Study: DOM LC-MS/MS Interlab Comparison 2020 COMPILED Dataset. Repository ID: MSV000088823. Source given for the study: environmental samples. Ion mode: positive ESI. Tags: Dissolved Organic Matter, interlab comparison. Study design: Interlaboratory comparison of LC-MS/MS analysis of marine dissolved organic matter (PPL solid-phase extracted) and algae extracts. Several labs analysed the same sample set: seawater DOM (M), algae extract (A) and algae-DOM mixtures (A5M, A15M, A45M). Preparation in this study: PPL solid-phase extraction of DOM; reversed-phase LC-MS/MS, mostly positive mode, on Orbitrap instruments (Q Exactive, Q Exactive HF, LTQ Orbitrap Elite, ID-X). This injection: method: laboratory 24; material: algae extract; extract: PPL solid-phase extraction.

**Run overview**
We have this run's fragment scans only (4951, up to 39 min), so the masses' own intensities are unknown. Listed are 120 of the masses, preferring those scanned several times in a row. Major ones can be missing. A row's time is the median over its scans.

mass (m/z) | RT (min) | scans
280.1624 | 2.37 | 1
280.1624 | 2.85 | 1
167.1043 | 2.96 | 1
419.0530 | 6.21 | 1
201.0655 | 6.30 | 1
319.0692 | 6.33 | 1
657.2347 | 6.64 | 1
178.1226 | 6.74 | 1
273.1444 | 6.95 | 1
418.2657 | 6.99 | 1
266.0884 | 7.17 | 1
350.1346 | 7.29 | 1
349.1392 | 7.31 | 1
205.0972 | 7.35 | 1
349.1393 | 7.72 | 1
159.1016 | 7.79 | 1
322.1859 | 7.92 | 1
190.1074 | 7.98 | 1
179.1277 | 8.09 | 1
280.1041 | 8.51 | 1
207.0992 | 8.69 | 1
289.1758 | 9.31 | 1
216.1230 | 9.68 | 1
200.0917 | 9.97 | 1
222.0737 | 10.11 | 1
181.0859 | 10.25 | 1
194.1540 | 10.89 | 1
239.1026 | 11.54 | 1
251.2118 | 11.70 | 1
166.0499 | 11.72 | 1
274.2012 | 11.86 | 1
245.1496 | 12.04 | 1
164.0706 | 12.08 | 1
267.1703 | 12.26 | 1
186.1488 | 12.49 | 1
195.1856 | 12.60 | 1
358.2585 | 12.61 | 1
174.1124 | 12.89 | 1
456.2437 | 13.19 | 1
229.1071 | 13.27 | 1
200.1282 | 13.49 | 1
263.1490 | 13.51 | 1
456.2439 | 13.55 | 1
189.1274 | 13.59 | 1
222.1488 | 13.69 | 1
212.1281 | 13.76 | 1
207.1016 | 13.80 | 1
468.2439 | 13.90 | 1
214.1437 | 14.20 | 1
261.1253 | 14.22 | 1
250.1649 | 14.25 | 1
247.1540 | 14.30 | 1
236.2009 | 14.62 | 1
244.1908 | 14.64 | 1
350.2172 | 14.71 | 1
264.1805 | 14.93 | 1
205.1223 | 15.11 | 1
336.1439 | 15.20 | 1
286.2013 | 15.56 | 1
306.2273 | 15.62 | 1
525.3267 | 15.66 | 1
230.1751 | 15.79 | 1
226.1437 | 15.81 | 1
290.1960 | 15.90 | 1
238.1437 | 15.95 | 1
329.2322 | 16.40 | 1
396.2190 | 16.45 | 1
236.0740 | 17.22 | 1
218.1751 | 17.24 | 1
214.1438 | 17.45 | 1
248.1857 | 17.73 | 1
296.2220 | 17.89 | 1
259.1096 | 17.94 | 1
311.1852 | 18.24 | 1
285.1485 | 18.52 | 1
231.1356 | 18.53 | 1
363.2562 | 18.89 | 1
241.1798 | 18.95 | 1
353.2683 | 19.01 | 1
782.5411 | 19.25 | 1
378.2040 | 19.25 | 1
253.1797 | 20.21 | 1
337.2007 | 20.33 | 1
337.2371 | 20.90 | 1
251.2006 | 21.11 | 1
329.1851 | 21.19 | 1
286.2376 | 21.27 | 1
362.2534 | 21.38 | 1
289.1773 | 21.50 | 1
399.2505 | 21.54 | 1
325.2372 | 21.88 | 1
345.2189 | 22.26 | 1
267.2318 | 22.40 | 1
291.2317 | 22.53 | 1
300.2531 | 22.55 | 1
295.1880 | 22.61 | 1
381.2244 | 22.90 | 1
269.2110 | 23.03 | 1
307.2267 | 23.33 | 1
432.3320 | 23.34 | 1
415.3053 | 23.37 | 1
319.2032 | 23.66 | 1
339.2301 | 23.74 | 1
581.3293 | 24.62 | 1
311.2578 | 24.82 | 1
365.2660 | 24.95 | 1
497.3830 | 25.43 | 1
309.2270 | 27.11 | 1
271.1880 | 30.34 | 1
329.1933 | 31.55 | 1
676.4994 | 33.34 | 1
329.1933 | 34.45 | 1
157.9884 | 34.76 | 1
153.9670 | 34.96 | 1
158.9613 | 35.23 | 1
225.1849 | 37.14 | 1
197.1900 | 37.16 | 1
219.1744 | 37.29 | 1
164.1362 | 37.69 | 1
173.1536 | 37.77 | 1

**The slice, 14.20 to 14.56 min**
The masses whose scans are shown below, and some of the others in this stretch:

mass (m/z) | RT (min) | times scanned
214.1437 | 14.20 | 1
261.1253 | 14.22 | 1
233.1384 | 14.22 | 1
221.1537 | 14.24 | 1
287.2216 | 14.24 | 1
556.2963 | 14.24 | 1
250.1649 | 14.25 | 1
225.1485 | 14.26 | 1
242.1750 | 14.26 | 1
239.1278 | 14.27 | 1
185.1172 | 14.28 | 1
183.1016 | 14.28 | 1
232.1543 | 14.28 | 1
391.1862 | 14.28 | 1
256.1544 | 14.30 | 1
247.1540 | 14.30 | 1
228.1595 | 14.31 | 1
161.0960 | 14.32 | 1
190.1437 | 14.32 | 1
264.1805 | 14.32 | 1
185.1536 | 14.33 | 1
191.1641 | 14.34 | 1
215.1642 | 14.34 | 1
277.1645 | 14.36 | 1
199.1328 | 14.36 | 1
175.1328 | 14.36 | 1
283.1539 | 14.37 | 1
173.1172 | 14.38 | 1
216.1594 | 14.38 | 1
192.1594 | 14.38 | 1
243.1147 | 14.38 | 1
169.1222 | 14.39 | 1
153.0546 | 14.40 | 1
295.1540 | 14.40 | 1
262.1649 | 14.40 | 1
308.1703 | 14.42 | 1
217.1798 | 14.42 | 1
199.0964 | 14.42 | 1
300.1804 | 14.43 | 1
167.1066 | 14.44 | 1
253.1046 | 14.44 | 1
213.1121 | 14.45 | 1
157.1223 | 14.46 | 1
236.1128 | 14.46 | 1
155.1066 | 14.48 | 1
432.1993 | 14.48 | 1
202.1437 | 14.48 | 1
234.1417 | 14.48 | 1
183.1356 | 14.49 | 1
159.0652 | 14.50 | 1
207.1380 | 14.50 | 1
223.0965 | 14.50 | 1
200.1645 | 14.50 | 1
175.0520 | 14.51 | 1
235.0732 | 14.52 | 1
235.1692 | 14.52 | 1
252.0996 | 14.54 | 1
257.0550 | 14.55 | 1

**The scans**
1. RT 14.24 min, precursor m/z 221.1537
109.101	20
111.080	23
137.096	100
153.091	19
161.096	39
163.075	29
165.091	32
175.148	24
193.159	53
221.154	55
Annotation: Ion C14H21O2+, likely [M+H]+ of C14H20O2; structure open.
Ranked candidates for C14H20O2 [M+H]+: 2,6-Di-tert-butyl-1,4-benzoquinone, CC(C)(C)C1=CC(=O)C=C(C(C)(C)C)C1=O: 0.15; 3,5-Di-tert-butyl-o-benzoquinone, CC(C)(C)C1=CC(=O)C(=O)C(C(C)(C)C)=C1: 0.07; CC(C)(C)C1=CC(=O)C(C(C)(C)C)=CC1=O: 0.05; none of these: 0.73
Assigned peaks: 221.154 C14H21O2+ (precursor); 193.159 C13H21O+; 175.148 C13H19+; 165.091 C10H13O2+; 163.075 C10H11O2+; 161.096 C11H13O+; 153.091 C9H13O2+; 137.096 C9H13O+; 111.080 C7H11O+; 109.101 C8H13+

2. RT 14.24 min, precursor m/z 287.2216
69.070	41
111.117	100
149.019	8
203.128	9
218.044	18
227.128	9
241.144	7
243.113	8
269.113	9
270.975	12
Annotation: Tentatively 2,2,4-Trimethyl-1,3-pentadienol diisobutyrate, CC(C)C(=O)OCC(C)(C)C(OC(=O)C(C)C)C(C)C or a related isomer (C16H30O4, [M+H]+).
Ranked candidates for C16H30O4 [M+H]+: 2,2,4-Trimethyl-1,3-pentadienol diisobutyrate, CC(C)C(=O)OCC(C)(C)C(OC(=O)C(C)C)C(C)C: 0.25; none of these: 0.75
Assigned peaks: 203.128 C10H19O4+; 111.117 C8H15+; 69.070 C5H9+

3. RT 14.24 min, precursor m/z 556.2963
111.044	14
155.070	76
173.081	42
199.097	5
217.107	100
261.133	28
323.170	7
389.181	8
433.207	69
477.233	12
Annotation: Ion C24H46NO13+, likely [M+NH4]+ of C24H42O13; structure open. Class: Carboxylic acids and derivatives.
Ranked candidates for C24H42O13 [M+NH4]+: O=C(CCCCC(=O)OCCOCCOC(=O)CCCCC(=O)OCCOCCO)OCCOCCO (in silico): 0.18; none of these: 0.82
Assigned peaks: 477.233 C22H37O11+; 323.170 C14H27O8+; 261.133 C12H21O6+; 217.107 C10H17O5+; 199.097 C10H15O4+; 173.081 C8H13O4+; 155.070 C8H11O3+; 111.044 C6H7O2+

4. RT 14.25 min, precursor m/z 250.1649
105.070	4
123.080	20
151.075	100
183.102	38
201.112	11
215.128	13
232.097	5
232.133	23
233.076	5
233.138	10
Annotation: The ion is C11H24NO5+.
Assigned peaks: 215.128 C11H19O4+; 201.112 C10H17O4+; 183.102 C10H15O3+; 151.075 C9H11O2+; 123.080 C8H11O+

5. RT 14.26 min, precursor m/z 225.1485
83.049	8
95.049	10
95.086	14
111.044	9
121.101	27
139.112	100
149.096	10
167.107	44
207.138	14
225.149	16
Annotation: The ion is C13H21O3+.
Assigned peaks: 225.149 C13H21O3+ (precursor); 207.138 C13H19O2+; 167.107 C10H15O2+; 149.096 C10H13O+; 139.112 C9H15O+; 111.044 C6H7O2+; 95.086 C7H11+; 95.049 C6H7O+; 83.049 C5H7O+

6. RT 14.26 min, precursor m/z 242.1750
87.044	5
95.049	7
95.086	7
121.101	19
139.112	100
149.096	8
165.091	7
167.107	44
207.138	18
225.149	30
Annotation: The ion is C13H24NO3+.
Assigned peaks: 225.149 C13H21O3+; 207.138 C13H19O2+; 167.107 C10H15O2+; 165.091 C10H13O2+; 149.096 C10H13O+; 139.112 C9H15O+; 95.086 C7H11+; 95.049 C6H7O+; 87.044 C4H7O2+

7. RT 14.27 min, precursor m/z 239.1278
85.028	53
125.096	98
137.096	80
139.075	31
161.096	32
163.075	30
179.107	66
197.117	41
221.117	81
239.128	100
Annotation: The ion is C13H19O4+.
Assigned peaks: 239.128 C13H19O4+ (precursor); 221.117 C13H17O3+; 197.117 C11H17O3+; 179.107 C11H15O2+; 163.075 C10H11O2+; 161.096 C11H13O+; 139.075 C8H11O2+; 137.096 C9H13O+; 125.096 C8H13O+; 85.028 C4H5O2+

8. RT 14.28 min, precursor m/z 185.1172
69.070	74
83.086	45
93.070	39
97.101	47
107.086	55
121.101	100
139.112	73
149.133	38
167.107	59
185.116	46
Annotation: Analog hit: FA 13:1;O2 | [M+H-H2O]+ | delta -42.0470 | -C3H6. Ion formula C10H17O3+. The link is tentative.
Assigned peaks: 185.116 C10H17O3+ (precursor); 139.112 C9H15O+; 107.086 C8H11+; 97.101 C7H13+; 93.070 C7H9+; 83.086 C6H11+; 69.070 C5H9+

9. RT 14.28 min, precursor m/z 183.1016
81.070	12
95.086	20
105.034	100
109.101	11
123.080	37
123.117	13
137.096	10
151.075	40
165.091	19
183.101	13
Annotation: The ion is C10H15O3+.
Assigned peaks: 183.101 C10H15O3+ (precursor); 165.091 C10H13O2+; 151.075 C9H11O2+; 137.096 C9H13O+; 123.080 C8H11O+; 109.101 C8H13+; 105.034 C7H5O+; 95.086 C7H11+; 81.070 C6H9+

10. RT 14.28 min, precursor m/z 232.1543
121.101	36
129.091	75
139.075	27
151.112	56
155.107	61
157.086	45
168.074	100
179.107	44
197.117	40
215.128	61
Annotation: Ion C11H22NO4+, likely [M+NH4]+ of C11H18O4; structure open.
Assigned peaks: 215.128 C11H19O4+; 197.117 C11H17O3+; 179.107 C11H15O2+; 157.086 C8H13O3+; 155.107 C9H15O2+; 151.112 C10H15O+; 139.075 C8H11O2+; 129.091 C7H13O2+

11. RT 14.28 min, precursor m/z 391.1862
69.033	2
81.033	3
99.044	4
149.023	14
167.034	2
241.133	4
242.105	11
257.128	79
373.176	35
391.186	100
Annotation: Ion C20H27N2O6+, likely [M+H]+ of C20H26N2O6; structure open.
Assigned peaks: 391.186 C20H27N2O6+ (precursor); 373.176 C20H25N2O5+; 257.128 C15H17N2O2+; 242.105 C14H14N2O2+•; 241.133 C15H17N2O+; 149.023 C8H5O3+; 99.044 C5H7O2+

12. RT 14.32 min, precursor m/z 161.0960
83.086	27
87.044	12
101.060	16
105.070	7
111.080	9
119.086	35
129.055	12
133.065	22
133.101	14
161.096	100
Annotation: The ion is C11H13O+.
Assigned peaks: 161.096 C11H13O+ (precursor); 133.101 C10H13+; 133.065 C9H9O+; 119.086 C9H11+; 111.080 C7H11O+; 105.070 C8H9+

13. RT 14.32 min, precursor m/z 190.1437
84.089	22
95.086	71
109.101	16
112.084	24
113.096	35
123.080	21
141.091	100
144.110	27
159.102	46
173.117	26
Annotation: Ion C9H20NO3+, likely [M+NH4]+ of C9H16O3; structure open.
Assigned peaks: 173.117 C9H17O3+; 159.102 C8H15O3+; 141.091 C8H13O2+; 123.080 C8H11O+; 113.096 C7H13O+; 109.101 C8H13+; 95.086 C7H11+

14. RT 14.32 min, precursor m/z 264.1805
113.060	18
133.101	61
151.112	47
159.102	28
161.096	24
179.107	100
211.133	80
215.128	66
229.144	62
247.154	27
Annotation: Ion C12H26NO5+, likely [M+NH4]+ of C12H22O5; structure open.
Assigned peaks: 247.154 C12H23O5+; 229.144 C12H21O4+; 215.128 C11H19O4+; 211.133 C12H19O3+; 179.107 C11H15O2+; 161.096 C11H13O+; 159.102 C8H15O3+; 151.112 C10H15O+; 133.101 C10H13+; 113.060 C6H9O2+

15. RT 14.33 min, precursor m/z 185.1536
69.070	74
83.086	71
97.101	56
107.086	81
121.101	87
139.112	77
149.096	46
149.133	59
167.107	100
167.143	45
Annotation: The ion is C11H21O2+.
Assigned peaks: 167.143 C11H19O+; 149.133 C11H17+; 139.112 C9H15O+; 107.086 C8H11+; 97.101 C7H13+; 83.086 C6H11+; 69.070 C5H9+

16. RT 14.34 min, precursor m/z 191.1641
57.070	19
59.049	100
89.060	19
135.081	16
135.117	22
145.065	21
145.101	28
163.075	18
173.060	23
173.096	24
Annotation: Ion C10H23O3+, likely [M+H]+ of C10H22O3; structure open.
Assigned peaks: 89.060 C4H9O2+; 59.049 C3H7O+; 57.070 C4H9+

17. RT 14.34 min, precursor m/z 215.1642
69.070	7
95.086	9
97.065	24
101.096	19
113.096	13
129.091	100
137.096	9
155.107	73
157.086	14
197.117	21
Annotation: The ion is C12H23O3+. May be an in-source fragment.
Assigned peaks: 157.086 C8H13O3+; 155.107 C9H15O2+; 137.096 C9H13O+; 129.091 C7H13O2+; 113.096 C7H13O+; 101.096 C6H13O+; 97.065 C6H9O+; 95.086 C7H11+; 69.070 C5H9+

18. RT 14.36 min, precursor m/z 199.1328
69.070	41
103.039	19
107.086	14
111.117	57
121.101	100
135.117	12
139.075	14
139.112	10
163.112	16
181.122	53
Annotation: The ion is C11H19O3+.
Assigned peaks: 181.122 C11H17O2+; 163.112 C11H15O+; 139.112 C9H15O+; 139.075 C8H11O2+; 135.117 C10H15+; 111.117 C8H15+; 107.086 C8H11+; 103.039 C4H7O3+; 69.070 C5H9+

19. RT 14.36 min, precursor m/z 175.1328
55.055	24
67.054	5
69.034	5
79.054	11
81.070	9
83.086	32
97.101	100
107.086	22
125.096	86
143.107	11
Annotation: Ion C9H19O3+, likely [M+H]+ of C9H18O3; structure open.
Ranked candidates for C9H18O3 [M+H]+: Methyl 8-hydroxyoctanoate, COC(=O)CCCCCCCO: 0.39; CCCCCC(O)CC(=O)OC: 0.03; none of these: 0.58
Assigned peaks: 143.107 C8H15O2+; 125.096 C8H13O+; 107.086 C8H11+; 97.101 C7H13+; 83.086 C6H11+; 81.070 C6H9+; 79.054 C6H7+; 69.034 C4H5O+; 67.054 C5H7+; 55.055 C4H7+

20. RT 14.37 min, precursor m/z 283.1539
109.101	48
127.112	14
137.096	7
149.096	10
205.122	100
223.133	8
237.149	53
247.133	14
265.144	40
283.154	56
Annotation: The ion is C15H23O5+.
Assigned peaks: 283.154 C15H23O5+ (precursor); 265.144 C15H21O4+; 247.133 C15H19O3+; 237.149 C14H21O3+; 223.133 C13H19O3+; 205.122 C13H17O2+; 149.096 C10H13O+; 137.096 C9H13O+; 127.112 C8H15O+; 109.101 C8H13+

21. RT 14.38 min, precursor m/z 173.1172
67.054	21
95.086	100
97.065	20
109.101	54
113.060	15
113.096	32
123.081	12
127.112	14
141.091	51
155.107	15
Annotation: The ion is C9H17O3+.
Assigned peaks: 155.107 C9H15O2+; 141.091 C8H13O2+; 127.112 C8H15O+; 123.081 C8H11O+; 113.096 C7H13O+; 113.060 C6H9O2+; 109.101 C8H13+; 97.065 C6H9O+; 95.086 C7H11+; 67.054 C5H7+

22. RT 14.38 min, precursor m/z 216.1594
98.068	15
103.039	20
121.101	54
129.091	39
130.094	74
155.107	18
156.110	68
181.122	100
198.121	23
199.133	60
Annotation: Ion C11H22NO3+, likely [M+NH4]+ of C11H18O3; structure open.
Assigned peaks: 199.133 C11H19O3+; 181.122 C11H17O2+; 155.107 C9H15O2+; 129.091 C7H13O2+; 103.039 C4H7O3+

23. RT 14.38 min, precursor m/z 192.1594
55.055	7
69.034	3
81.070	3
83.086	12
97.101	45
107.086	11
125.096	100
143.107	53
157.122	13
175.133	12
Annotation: Elutes with scan 19, and the two masses fit one molecule, C9H18O3, as [M+H]+ there and [M+NH4]+ here. That would make the ion C9H22NO3+.
Assigned peaks: 175.133 C9H19O3+; 157.122 C9H17O2+; 143.107 C8H15O2+; 125.096 C8H13O+; 107.086 C8H11+; 97.101 C7H13+; 83.086 C6H11+; 55.055 C4H7+

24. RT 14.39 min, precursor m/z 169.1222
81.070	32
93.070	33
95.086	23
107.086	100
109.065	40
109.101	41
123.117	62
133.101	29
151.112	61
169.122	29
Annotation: The ion is C10H17O2+.
Assigned peaks: 169.122 C10H17O2+ (precursor); 151.112 C10H15O+; 133.101 C10H13+; 123.117 C9H15+; 109.101 C8H13+; 109.065 C7H9O+; 107.086 C8H11+; 95.086 C7H11+; 93.070 C7H9+; 81.070 C6H9+

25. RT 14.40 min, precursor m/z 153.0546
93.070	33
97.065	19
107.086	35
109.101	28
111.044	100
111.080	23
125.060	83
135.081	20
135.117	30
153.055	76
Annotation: The ion is C8H9O3+.
Assigned peaks: 153.055 C8H9O3+ (precursor); 125.060 C7H9O2+; 111.044 C6H7O2+; 97.065 C6H9O+

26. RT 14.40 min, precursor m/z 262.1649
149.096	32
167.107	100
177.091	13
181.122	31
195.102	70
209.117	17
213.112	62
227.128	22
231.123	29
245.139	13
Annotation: Ion C12H24NO5+, likely [M+NH4]+ of C12H20O5; structure open.
Assigned peaks: 245.139 C12H21O5+; 231.123 C11H19O5+; 227.128 C12H19O4+; 213.112 C11H17O4+; 209.117 C12H17O3+; 195.102 C11H15O3+; 181.122 C11H17O2+; 177.091 C11H13O2+; 167.107 C10H15O2+; 149.096 C10H13O+

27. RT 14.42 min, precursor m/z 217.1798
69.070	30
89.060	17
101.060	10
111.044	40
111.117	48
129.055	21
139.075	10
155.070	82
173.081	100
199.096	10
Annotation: Ion C12H25O3+, likely [M+H]+ of C12H24O3; structure open.

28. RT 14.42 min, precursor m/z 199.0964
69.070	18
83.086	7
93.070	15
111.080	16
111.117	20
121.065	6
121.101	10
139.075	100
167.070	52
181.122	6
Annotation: Ion C10H15O4+, likely [M+H]+ of C10H14O4; structure open.
Assigned peaks: 167.070 C9H11O3+; 139.075 C8H11O2+; 121.065 C8H9O+; 111.117 C8H15+; 111.080 C7H11O+; 93.070 C7H9+; 83.086 C6H11+; 69.070 C5H9+

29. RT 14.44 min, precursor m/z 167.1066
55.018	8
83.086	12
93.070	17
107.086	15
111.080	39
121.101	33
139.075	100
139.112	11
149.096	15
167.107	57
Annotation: The ion is C10H15O2+.
Assigned peaks: 167.107 C10H15O2+ (precursor); 149.096 C10H13O+; 139.112 C9H15O+; 139.075 C8H11O2+; 111.080 C7H11O+; 107.086 C8H11+; 93.070 C7H9+; 83.086 C6H11+; 55.018 C3H3O+

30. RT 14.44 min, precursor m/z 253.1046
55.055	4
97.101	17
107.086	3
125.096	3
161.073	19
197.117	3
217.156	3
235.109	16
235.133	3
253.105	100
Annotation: Ion formula probably C11H18NaO5+. This scan alone may not settle the call.

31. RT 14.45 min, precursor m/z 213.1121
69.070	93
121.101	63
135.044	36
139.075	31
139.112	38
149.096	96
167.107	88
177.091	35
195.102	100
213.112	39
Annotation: The ion is C11H17O4+.
Assigned peaks: 213.112 C11H17O4+ (precursor); 195.102 C11H15O3+; 177.091 C11H13O2+; 167.107 C10H15O2+; 149.096 C10H13O+; 139.112 C9H15O+; 139.075 C8H11O2+; 135.044 C8H7O2+; 69.070 C5H9+

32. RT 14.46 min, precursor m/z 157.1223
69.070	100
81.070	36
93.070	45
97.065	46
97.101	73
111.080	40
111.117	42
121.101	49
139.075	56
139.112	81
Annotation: Ion C9H17O2+, likely [M+H]+ of C9H16O2; structure open. Class: Lactones.
Ranked candidates for C9H16O2 [M+H]+: Hept-trans-2-en-1-yl acetate, CCCCC=CCOC(C)=O: 0.03; hex-2-en-1-yl propanoate, CCCC=CCOC(=O)CC: 0.03; Delta-nonalactone, CCCCC1CCCC(=O)O1: 0.03; Allyl hexanoate, C=CCOC(=O)CCCCC: 0.03; none of these: 0.88
Assigned peaks: 139.112 C9H15O+; 111.117 C8H15+; 111.080 C7H11O+; 97.101 C7H13+; 97.065 C6H9O+; 93.070 C7H9+; 81.070 C6H9+; 69.070 C5H9+

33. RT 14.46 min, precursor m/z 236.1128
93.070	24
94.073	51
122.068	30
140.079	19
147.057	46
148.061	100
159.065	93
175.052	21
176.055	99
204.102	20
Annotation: The ion is C9H18NO6+.
Assigned peaks: 176.055 C6H10NO5+; 159.065 C7H11O4+; 93.070 C7H9+

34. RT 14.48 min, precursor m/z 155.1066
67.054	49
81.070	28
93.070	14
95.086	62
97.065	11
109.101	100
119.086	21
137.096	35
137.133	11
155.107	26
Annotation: The ion is C9H15O2+.
Assigned peaks: 155.107 C9H15O2+ (precursor); 137.096 C9H13O+; 119.086 C9H11+; 109.101 C8H13+; 97.065 C6H9O+; 95.086 C7H11+; 93.070 C7H9+; 81.070 C6H9+; 67.054 C5H7+

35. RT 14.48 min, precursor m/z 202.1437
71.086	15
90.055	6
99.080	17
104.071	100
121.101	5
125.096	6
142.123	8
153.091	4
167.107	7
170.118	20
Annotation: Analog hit: a known compound | CCCCCC(=O)NC(C)C(=O)O | [M+H]+ | delta +14.0157 | +CH2. So [M+H]+ of C10H19NO3. The link is tentative.
Assigned peaks: 170.118 C9H16NO2+; 142.123 C8H16NO+; 125.096 C8H13O+; 104.071 C4H10NO2+; 99.080 C6H11O+; 90.055 C3H8NO2+; 71.086 C5H11+

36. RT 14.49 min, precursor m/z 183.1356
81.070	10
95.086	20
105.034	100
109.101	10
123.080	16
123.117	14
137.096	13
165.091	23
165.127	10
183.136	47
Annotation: The ion is C9H20NaO2+. This ion alone may not settle the call.

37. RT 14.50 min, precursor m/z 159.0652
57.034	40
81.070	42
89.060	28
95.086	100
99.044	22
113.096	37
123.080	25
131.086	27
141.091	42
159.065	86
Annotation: The ion is C7H11O4+.
Assigned peaks: 159.065 C7H11O4+ (precursor); 99.044 C5H7O2+; 89.060 C4H9O2+; 81.070 C6H9+; 57.034 C3H5O+

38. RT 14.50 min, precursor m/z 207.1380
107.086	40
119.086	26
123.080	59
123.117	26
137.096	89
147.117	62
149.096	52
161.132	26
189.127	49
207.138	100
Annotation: The ion is C13H19O2+.
Ranked candidates for C13H18O2 [M+H]+: 4-Oxo-b-ionone, CC(=O)C=CC1=C(C)C(=O)CCC1(C)C: 0.11; 3,5,5-trimethyl-4-(3-oxobutylidene)cyclohex-2-en-1-one, CC(=O)CC=C1C(C)=CC(=O)CC1(C)C: 0.03; none of these: 0.86
Assigned peaks: 207.138 C13H19O2+ (precursor); 189.127 C13H17O+; 161.132 C12H17+; 149.096 C10H13O+; 147.117 C11H15+; 137.096 C9H13O+; 123.117 C9H15+; 123.080 C8H11O+; 119.086 C9H11+; 107.086 C8H11+

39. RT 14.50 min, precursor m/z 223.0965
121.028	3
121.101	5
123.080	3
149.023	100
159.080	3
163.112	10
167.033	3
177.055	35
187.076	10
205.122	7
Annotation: The ion is C12H15O4+.
Assigned peaks: 187.076 C12H11O2+; 177.055 C10H9O3+; 149.023 C8H5O3+

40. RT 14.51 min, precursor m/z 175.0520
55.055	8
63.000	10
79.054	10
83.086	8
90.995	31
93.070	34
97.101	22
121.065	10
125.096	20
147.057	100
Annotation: The ion is C8H12ClO2+.
Assigned peaks: 147.057 C7H12ClO+; 121.065 C8H9O+; 93.070 C7H9+; 90.995 C3H4ClO+; 83.086 C6H11+; 79.054 C6H7+; 63.000 C2H4Cl+; 55.055 C4H7+

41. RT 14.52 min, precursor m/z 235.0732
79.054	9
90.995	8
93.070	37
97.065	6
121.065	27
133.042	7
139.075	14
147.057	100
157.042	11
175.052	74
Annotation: The ion is C11H16KO3+. This ion alone may not settle the call.
Assigned peaks: 175.052 C9H12KO+; 157.042 C9H10K+; 147.057 C8H12K+; 139.075 C8H11O2+; 133.042 C7H10K+; 121.065 C8H9O+; 97.065 C6H9O+; 93.070 C7H9+; 90.995 C4H4K+; 79.054 C6H7+

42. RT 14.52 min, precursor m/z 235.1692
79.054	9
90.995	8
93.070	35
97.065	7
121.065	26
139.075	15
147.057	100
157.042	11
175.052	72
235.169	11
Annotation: Ion formula probably C15H23O2+. Much of the strong signal is not assigned to this ion.

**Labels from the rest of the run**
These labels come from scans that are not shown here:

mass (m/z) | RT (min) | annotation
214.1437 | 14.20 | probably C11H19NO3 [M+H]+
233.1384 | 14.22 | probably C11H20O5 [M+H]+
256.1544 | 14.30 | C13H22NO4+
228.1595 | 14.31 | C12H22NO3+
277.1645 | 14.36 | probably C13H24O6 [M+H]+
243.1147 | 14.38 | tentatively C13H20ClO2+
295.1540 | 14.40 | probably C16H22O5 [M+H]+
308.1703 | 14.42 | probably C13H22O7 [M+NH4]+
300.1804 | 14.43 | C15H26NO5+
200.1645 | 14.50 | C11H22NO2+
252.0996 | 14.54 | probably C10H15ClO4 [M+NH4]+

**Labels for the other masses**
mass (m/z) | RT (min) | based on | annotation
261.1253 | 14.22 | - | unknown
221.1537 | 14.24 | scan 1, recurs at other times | probably C14H20O2 [M+H]+ (perhaps background, or a peak's tail)
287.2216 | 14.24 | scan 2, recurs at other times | tentatively 2,2,4-Trimethyl-1,3-pentadienol diisobutyrate or an isomer, C16H30O4 [M+H]+, usually a lab contaminant (perhaps background, or a peak's tail)
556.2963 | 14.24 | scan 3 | probably C24H42O13 [M+NH4]+
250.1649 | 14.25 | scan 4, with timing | probably [M+NH4]+ of the molecule that gives 233.1384 (C11H20O5)
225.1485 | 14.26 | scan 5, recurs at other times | C13H21O3+ (perhaps background, or a peak's tail)
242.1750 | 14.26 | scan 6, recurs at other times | C13H24NO3+ (perhaps background, or a peak's tail)
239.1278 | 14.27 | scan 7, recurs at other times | C13H19O4+ (perhaps background, or a peak's tail)
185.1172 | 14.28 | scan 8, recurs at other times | C10H17O3+ (perhaps background, or a peak's tail)
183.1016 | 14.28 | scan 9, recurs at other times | C10H15O3+ (perhaps background, or a peak's tail)
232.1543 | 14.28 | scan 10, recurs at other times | probably C11H18O4 [M+NH4]+ (perhaps background, or a peak's tail)
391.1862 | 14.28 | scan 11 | probably C20H26N2O6 [M+H]+
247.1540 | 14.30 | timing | probably [M+H]+ of the molecule that gives 264.1805 (C12H22O5)
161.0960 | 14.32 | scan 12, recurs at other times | C11H13O+ (perhaps background, or a peak's tail)
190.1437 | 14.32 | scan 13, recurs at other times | probably C9H16O3 [M+NH4]+ (perhaps background, or a peak's tail)
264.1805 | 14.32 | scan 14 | probably C12H22O5 [M+NH4]+
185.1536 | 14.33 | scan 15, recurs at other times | C11H21O2+ (perhaps background, or a peak's tail)
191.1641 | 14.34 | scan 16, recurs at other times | probably C10H22O3 [M+H]+ (perhaps background, or a peak's tail)
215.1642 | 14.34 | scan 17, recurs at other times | C12H23O3+ (perhaps background, or a peak's tail)
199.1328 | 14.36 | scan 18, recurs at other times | C11H19O3+ (perhaps background, or a peak's tail)
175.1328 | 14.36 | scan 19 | probably C9H18O3 [M+H]+
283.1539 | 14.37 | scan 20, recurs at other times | C15H23O5+ (perhaps background, or a peak's tail)
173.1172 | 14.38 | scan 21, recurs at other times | C9H17O3+ (perhaps background, or a peak's tail)
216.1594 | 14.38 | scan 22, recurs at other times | probably C11H18O3 [M+NH4]+ (perhaps background, or a peak's tail)
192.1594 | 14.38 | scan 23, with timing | probably [M+NH4]+ of the molecule that gives 175.1328 (C9H18O3)
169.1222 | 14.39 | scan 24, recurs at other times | C10H17O2+ (perhaps background, or a peak's tail)
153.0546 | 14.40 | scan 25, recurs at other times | C8H9O3+ (perhaps background, or a peak's tail)
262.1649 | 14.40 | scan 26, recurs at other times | probably C12H20O5 [M+NH4]+ (perhaps background, or a peak's tail)
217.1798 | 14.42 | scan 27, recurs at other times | probably C12H24O3 [M+H]+ (perhaps background, or a peak's tail)
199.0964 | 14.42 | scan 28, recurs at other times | probably C10H14O4 [M+H]+ (perhaps background, or a peak's tail)
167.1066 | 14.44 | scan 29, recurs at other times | C10H15O2+ (perhaps background, or a peak's tail)
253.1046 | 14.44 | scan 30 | tentatively C11H18NaO5+
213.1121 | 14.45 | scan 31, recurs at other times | C11H17O4+ (perhaps background, or a peak's tail)
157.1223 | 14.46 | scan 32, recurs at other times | probably C9H16O2 [M+H]+ (perhaps background, or a peak's tail)
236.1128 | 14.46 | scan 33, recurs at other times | C9H18NO6+ (perhaps background, or a peak's tail)
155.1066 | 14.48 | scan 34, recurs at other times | C9H15O2+ (perhaps background, or a peak's tail)
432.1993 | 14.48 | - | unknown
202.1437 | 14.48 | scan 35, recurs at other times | probably C10H19NO3 [M+H]+ (perhaps background, or a peak's tail)
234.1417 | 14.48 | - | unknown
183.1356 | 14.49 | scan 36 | probably C9H20NaO2+
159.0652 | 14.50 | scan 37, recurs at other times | C7H11O4+ (perhaps background, or a peak's tail)
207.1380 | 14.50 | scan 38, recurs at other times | C13H19O2+ (perhaps background, or a peak's tail)
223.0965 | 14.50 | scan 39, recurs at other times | C12H15O4+ (perhaps background, or a peak's tail)
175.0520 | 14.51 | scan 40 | C8H12ClO2+
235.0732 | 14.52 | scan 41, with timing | probably C11H16KO3+, though it may just be [M+H]+ of the molecule that gives 252.0996 (C10H15ClO4)
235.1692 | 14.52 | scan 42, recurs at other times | tentatively C15H23O2+ (the spectrum may be mixed) (perhaps background, or a peak's tail)
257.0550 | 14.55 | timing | probably [M+Na]+ of the molecule that gives 252.0996 (C10H15ClO4)

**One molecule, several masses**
- At 14.22 min, 2 masses probably come from one molecule, C11H20O5: 233.1384 [M+H]+ and 250.1649 [M+NH4]+.
- At 14.32 min, 2 masses probably come from one molecule, C12H22O5: 264.1805 [M+NH4]+ and 247.1540 [M+H]+.
- At 14.36 min, 2 masses probably come from one molecule, C9H18O3: 175.1328 [M+H]+ and 192.1594 [M+NH4]+.
- At 14.54 min, 2 masses probably come from one molecule, C10H15ClO4: 252.0996 [M+NH4]+ and 257.0550 [M+Na]+.